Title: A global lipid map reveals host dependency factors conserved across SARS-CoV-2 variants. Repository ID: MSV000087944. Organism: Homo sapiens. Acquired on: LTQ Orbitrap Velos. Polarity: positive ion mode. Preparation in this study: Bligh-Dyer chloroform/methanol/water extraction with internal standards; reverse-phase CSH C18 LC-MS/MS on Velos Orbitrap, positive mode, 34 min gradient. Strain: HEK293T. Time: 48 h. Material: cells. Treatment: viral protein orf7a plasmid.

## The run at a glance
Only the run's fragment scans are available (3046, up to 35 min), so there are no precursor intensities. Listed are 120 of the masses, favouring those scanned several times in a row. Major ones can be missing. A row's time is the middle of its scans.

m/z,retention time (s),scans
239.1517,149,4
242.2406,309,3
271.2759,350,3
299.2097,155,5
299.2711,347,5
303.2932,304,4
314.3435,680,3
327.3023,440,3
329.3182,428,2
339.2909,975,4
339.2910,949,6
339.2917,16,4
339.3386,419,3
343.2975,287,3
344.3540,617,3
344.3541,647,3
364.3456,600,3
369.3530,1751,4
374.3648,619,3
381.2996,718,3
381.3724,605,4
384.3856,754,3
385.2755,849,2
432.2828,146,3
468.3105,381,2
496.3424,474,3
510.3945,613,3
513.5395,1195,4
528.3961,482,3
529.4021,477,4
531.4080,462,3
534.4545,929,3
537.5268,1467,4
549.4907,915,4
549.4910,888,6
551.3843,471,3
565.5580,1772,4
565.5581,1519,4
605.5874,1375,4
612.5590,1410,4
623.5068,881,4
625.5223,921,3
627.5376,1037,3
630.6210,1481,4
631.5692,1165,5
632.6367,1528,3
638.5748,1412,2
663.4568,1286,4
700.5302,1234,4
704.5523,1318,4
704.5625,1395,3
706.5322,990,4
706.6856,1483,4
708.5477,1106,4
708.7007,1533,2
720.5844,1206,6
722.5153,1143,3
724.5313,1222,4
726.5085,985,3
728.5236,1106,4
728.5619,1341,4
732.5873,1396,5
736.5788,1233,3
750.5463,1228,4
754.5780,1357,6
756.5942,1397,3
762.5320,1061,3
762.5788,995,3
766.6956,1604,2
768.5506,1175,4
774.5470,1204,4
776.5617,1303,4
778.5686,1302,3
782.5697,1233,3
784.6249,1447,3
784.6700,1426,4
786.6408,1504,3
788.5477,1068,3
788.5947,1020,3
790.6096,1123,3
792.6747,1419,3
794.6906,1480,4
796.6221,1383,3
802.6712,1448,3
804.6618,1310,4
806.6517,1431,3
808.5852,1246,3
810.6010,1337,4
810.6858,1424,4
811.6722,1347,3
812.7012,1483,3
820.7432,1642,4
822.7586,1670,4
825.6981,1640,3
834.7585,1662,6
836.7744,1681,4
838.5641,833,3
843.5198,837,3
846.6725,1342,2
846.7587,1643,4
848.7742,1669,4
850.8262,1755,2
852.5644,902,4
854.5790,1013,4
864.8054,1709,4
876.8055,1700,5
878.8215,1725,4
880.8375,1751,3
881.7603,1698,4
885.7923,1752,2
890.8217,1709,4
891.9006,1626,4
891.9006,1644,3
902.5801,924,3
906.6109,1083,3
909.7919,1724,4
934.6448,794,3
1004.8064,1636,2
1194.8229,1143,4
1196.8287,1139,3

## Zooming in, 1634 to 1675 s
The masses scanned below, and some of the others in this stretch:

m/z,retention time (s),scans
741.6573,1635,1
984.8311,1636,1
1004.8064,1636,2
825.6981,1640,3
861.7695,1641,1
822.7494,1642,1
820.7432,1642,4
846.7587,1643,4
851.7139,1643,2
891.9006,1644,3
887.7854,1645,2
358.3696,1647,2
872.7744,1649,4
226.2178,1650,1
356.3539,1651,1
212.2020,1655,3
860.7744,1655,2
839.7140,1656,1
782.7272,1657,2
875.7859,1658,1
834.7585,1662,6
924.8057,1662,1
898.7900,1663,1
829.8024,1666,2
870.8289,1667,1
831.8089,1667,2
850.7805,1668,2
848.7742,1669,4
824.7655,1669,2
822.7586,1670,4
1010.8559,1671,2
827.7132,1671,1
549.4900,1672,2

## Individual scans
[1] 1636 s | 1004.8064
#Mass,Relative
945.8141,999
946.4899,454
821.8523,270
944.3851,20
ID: Ion formula C58H112NNaO8P+; adduct and structure open. A better scan would help confirm this.

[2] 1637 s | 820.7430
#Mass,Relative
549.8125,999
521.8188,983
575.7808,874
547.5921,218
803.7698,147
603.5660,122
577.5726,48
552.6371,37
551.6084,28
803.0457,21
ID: Best ion formula, uncertain: C51H98NO6+. Some main peaks are unassigned, so the spectrum may be mixed.

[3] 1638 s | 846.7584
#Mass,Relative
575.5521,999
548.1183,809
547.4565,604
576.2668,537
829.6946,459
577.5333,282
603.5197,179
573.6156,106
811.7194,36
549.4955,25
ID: Best ion formula, uncertain: C53H100NO6+.

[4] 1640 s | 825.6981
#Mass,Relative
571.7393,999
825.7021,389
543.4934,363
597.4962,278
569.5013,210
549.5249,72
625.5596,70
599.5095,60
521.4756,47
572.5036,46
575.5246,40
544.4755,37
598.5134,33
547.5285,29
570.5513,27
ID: Ion formula C51H94NaO6+; adduct and structure open. A better scan would help confirm this. Some main peaks are unassigned, so the spectrum may be mixed.

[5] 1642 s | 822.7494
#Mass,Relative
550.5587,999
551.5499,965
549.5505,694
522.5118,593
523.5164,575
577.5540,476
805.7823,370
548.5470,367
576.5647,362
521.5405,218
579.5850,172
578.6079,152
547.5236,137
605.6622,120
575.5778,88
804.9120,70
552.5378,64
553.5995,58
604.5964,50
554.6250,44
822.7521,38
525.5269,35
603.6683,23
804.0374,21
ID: Best ion formula, uncertain: C51H98NO6+. What was isolated is the M+2 isotope of that ion.

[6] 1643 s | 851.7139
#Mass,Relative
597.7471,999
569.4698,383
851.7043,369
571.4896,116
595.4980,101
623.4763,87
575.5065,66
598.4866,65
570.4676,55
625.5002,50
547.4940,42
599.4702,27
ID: Ion formula C53H96NaO6+; adduct and structure open. A better scan would help confirm this. Some main peaks are unassigned, so the spectrum may be mixed.

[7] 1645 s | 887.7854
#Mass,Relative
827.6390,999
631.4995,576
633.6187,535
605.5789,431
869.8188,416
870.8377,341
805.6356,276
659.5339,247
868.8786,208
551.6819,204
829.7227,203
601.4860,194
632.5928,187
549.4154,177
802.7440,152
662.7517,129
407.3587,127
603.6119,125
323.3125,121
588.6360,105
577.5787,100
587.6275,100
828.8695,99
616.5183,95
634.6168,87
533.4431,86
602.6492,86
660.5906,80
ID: Best ion formula, uncertain: C55H103N2O6+. This ion alone may not settle the call.

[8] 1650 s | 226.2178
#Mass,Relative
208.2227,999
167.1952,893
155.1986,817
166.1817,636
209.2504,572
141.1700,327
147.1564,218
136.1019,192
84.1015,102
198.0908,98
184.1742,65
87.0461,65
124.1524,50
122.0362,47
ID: Best ion formula, uncertain: C14H28NO+. A better scan would help confirm this. Some main peaks are unassigned, so the spectrum may be mixed.

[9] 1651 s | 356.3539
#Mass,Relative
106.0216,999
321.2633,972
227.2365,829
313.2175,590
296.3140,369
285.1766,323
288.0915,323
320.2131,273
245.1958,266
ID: Ion formula C22H46NO2+; adduct and structure open.

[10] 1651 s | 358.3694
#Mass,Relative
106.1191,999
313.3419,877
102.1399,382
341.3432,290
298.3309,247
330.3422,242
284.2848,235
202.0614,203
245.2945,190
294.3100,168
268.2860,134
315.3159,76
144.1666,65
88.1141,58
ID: Ion formula C22H48NO2+; adduct and structure open.

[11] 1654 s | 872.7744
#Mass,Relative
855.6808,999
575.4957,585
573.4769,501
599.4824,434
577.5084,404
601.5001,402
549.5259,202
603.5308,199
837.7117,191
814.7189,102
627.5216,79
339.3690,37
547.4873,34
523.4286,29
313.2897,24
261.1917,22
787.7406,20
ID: Ion formula C55H102NO6+; adduct and structure open. Some main peaks are unassigned, so the spectrum may be mixed.

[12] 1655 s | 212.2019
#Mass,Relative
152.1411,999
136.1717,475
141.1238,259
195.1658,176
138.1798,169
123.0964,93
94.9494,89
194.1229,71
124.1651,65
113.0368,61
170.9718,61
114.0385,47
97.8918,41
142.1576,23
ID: Best ion formula, uncertain: C13H26NO+. Some main peaks are unassigned, so the spectrum may be mixed.

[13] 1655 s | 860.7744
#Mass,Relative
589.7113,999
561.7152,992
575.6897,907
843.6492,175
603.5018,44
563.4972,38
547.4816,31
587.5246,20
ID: Best ion formula, uncertain: C54H102NO6+.

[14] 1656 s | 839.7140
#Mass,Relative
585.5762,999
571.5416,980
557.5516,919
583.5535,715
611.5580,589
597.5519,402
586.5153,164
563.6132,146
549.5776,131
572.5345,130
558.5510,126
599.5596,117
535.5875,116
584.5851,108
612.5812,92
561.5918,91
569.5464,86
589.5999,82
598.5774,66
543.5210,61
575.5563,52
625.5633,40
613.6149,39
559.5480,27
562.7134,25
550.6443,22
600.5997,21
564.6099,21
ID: Ion formula C52H96NaO6+; adduct and structure open. This ion alone may not settle the call.

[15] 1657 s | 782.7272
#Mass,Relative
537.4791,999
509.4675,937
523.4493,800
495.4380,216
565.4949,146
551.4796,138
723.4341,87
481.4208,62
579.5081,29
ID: Ion formula C48H96NO6+; adduct and structure open.

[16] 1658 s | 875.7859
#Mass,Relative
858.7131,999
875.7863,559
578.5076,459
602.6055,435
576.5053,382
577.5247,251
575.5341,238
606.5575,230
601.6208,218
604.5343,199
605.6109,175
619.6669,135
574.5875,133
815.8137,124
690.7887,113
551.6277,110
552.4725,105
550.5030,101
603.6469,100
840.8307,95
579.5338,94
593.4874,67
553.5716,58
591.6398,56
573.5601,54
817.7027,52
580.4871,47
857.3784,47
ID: Best ion formula, uncertain: C54H103N2O6+. A better scan would help confirm this.

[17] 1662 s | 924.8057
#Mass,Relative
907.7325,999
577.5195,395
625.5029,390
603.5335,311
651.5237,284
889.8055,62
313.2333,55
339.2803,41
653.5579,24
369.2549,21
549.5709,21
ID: Ion formula C59H106NO6+; adduct and structure open. A better scan would help confirm this.

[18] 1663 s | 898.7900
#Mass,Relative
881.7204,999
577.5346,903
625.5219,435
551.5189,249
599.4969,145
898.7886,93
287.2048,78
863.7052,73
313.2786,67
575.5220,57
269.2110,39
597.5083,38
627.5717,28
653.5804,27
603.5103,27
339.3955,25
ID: Ion formula C57H104NO6+; adduct and structure open.

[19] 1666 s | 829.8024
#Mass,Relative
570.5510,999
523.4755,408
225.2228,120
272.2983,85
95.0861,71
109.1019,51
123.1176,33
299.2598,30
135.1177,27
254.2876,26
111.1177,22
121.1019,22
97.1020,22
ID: Low-mass fragments fit 109.1019 C8H13+, 95.0861 C7H11+.

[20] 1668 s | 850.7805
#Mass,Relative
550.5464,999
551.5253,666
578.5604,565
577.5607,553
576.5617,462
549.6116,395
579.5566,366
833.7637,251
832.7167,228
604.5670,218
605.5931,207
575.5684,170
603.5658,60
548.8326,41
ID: Best ion formula, uncertain: C53H102NO6+. What was isolated is the M+2 isotope of that ion.

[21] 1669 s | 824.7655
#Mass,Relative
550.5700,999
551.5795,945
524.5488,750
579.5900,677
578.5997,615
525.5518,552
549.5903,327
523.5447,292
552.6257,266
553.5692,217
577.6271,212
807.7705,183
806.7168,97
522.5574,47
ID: Best ion formula, uncertain: C51H100NO6+. What was isolated is the M+2 isotope of that ion.

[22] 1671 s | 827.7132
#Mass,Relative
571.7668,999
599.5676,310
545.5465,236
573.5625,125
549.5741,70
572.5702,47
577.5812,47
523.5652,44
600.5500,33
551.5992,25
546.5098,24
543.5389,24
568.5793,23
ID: Best ion formula, uncertain: C51H96NaO6+. A better scan would help confirm this. Some main peaks are unassigned, so the spectrum may be mixed.

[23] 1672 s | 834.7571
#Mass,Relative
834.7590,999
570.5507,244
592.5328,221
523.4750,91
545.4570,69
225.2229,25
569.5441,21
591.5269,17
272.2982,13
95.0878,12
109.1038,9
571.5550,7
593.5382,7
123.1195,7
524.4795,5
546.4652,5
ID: Best ion formula, uncertain: C52H100NO6+. A better scan would help confirm this.
Peak formulas, by exact mass: 225.2229: C15H29O+; 523.4750: C33H63O4+; 570.5507: C35H72NO4+; 592.5328: C37H70NO4+; 834.7590: precursor

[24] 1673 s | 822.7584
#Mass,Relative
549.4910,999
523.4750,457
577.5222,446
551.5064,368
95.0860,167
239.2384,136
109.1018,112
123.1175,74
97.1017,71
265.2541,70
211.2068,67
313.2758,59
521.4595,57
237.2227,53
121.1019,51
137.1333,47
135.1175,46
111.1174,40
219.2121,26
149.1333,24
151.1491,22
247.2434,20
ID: Level 3: TG 48:1 | C51H96O6 | [M+NH4]+.
Peak formulas, by exact mass: 95.0860: C7H11+; 97.1017: C7H13+; 109.1018: C8H13+; 111.1174: C8H15+; 121.1019: C9H13+; 123.1175: C9H15+; 135.1175: C10H15+; 137.1333: C10H17+; 211.2068: C14H27O+; 237.2227: C16H29O+; 239.2384: C16H31O+; 265.2541: C18H33O+; 313.2758: C19H37O3+; 521.4595: C33H61O4+; 523.4750: C33H63O4+; 549.4910: C35H65O4+; 551.5064: C35H67O4+; 577.5222: C37H69O4+

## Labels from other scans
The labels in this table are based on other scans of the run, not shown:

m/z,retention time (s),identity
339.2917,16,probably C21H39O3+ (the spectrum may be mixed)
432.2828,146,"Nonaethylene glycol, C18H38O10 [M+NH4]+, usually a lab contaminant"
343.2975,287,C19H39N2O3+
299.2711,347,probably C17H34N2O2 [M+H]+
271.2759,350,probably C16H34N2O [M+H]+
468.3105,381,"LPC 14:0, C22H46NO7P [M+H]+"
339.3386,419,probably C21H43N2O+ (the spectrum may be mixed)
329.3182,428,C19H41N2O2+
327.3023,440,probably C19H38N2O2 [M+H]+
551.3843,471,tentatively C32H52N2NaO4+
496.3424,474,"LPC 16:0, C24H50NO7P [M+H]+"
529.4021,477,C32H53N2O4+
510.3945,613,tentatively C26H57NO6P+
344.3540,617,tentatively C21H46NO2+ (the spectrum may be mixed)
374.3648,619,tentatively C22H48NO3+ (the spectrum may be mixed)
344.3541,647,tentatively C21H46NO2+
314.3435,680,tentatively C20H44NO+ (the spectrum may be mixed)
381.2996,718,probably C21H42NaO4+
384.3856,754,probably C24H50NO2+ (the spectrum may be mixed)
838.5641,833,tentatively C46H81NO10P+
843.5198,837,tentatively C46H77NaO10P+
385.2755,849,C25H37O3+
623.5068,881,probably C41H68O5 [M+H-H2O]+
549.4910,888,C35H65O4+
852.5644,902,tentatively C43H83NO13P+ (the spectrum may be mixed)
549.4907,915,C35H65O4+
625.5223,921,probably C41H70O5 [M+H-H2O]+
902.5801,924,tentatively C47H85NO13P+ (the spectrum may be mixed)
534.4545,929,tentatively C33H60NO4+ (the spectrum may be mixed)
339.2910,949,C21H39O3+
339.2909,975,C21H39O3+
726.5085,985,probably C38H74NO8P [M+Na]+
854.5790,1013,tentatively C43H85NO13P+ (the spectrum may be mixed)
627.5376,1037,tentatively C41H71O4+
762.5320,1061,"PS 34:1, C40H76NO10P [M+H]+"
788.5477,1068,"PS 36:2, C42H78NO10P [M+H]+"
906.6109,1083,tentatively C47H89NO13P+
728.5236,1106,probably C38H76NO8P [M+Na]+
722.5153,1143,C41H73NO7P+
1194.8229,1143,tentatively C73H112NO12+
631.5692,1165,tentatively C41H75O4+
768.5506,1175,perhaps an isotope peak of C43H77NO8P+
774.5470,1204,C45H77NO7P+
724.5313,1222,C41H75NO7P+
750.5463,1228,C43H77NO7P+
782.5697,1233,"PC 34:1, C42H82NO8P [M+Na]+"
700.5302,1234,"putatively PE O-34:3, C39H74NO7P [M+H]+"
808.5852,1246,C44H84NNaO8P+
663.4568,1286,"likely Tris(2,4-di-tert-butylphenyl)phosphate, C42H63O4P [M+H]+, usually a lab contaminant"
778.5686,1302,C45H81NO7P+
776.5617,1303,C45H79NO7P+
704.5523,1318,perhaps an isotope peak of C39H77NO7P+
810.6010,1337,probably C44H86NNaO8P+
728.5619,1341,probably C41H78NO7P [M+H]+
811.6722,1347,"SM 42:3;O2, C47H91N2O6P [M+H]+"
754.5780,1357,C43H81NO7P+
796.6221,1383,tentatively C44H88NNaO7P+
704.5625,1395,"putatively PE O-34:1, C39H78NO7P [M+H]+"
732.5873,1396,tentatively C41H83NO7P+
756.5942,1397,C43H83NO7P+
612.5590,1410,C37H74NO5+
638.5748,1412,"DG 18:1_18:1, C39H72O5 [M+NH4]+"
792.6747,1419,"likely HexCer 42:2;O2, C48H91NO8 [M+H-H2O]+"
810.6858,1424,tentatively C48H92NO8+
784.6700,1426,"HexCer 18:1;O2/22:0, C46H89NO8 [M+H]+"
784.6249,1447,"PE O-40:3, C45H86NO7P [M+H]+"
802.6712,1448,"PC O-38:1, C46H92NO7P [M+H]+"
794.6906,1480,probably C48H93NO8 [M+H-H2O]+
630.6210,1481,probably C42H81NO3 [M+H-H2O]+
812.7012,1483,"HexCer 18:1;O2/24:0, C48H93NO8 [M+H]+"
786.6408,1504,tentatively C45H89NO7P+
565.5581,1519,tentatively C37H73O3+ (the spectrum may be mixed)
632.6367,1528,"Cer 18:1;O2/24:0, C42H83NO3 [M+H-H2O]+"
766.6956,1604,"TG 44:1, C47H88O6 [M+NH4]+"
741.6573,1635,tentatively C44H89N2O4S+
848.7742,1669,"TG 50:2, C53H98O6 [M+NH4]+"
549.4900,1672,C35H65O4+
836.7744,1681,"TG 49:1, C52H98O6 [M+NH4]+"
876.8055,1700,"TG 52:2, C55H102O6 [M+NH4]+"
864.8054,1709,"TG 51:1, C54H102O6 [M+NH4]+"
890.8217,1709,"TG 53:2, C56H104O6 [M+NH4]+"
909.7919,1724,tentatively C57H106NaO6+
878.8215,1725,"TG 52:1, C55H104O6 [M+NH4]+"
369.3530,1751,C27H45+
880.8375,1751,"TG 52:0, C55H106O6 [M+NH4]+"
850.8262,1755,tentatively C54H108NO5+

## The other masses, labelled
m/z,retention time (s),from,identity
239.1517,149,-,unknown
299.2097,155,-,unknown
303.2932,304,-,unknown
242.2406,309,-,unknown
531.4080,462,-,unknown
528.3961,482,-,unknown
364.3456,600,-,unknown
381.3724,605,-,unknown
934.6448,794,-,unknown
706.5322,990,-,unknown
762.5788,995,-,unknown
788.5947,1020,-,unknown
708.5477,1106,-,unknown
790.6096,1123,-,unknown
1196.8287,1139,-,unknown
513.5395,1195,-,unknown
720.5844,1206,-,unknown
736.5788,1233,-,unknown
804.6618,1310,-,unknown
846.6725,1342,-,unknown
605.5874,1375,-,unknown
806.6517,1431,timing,probably [M+Na]+ of the molecule that gives 784.6700 (HexCer 18:1;O2/22:0)
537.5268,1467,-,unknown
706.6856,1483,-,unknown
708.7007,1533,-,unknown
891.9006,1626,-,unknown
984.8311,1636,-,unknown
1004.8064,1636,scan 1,probably C58H112NNaO8P+
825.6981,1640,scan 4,probably C51H94NaO6+ (the spectrum may be mixed)
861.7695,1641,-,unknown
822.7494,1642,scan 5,perhaps an isotope peak of C51H98NO6+
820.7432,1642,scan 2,tentatively C51H98NO6+ (the spectrum may be mixed)
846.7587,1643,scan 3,tentatively C53H100NO6+
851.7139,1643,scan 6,probably C53H96NaO6+ (the spectrum may be mixed)
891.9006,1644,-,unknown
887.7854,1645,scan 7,tentatively C55H103N2O6+
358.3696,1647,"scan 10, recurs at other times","probably C22H48NO2+ (perhaps background, or a peak's tail)"
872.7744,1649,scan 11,probably C55H102NO6+ (the spectrum may be mixed)
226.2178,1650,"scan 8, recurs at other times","tentatively C14H28NO+ (the spectrum may be mixed) (perhaps background, or a peak's tail)"
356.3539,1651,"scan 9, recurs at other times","probably C22H46NO2+ (perhaps background, or a peak's tail)"
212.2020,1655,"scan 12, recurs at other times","tentatively C13H26NO+ (the spectrum may be mixed) (perhaps background, or a peak's tail)"
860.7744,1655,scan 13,tentatively C54H102NO6+
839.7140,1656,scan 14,probably C52H96NaO6+
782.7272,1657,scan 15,probably C48H96NO6+
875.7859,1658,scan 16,tentatively C54H103N2O6+
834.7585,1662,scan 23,tentatively C52H100NO6+
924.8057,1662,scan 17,probably C59H106NO6+
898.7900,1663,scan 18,probably C57H104NO6+
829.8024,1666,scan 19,unknown
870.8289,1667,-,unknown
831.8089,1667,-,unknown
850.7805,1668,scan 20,perhaps an isotope peak of C53H102NO6+
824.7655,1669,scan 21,perhaps an isotope peak of C51H100NO6+
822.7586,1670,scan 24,"TG 48:1, C51H96O6 [M+NH4]+"
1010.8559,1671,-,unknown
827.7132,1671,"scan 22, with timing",probably [M+Na]+ of the molecule that gives 822.7586 (TG 48:1)
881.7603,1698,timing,probably [M+Na]+ of the molecule that gives 876.8055 (TG 52:2)
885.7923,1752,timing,probably [M+Na]+ of the molecule that gives 880.8375 (TG 52:0)
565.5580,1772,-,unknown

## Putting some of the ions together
- At 1426 s, 2 masses probably come from one molecule, HexCer 18:1;O2/22:0 (C46H89NO8): 784.6700 [M+H]+ and 806.6517 [M+Na]+.
- At 1670 s, 2 masses probably come from one molecule, TG 48:1 (C51H96O6): 822.7586 [M+NH4]+ and 827.7132 [M+Na]+.
- At 1700 s, 2 masses probably come from one molecule, TG 52:2 (C55H102O6): 876.8055 [M+NH4]+ and 881.7603 [M+Na]+.
- At 1751 s, 2 masses probably come from one molecule, TG 52:0 (C55H106O6): 880.8375 [M+NH4]+ and 885.7923 [M+Na]+.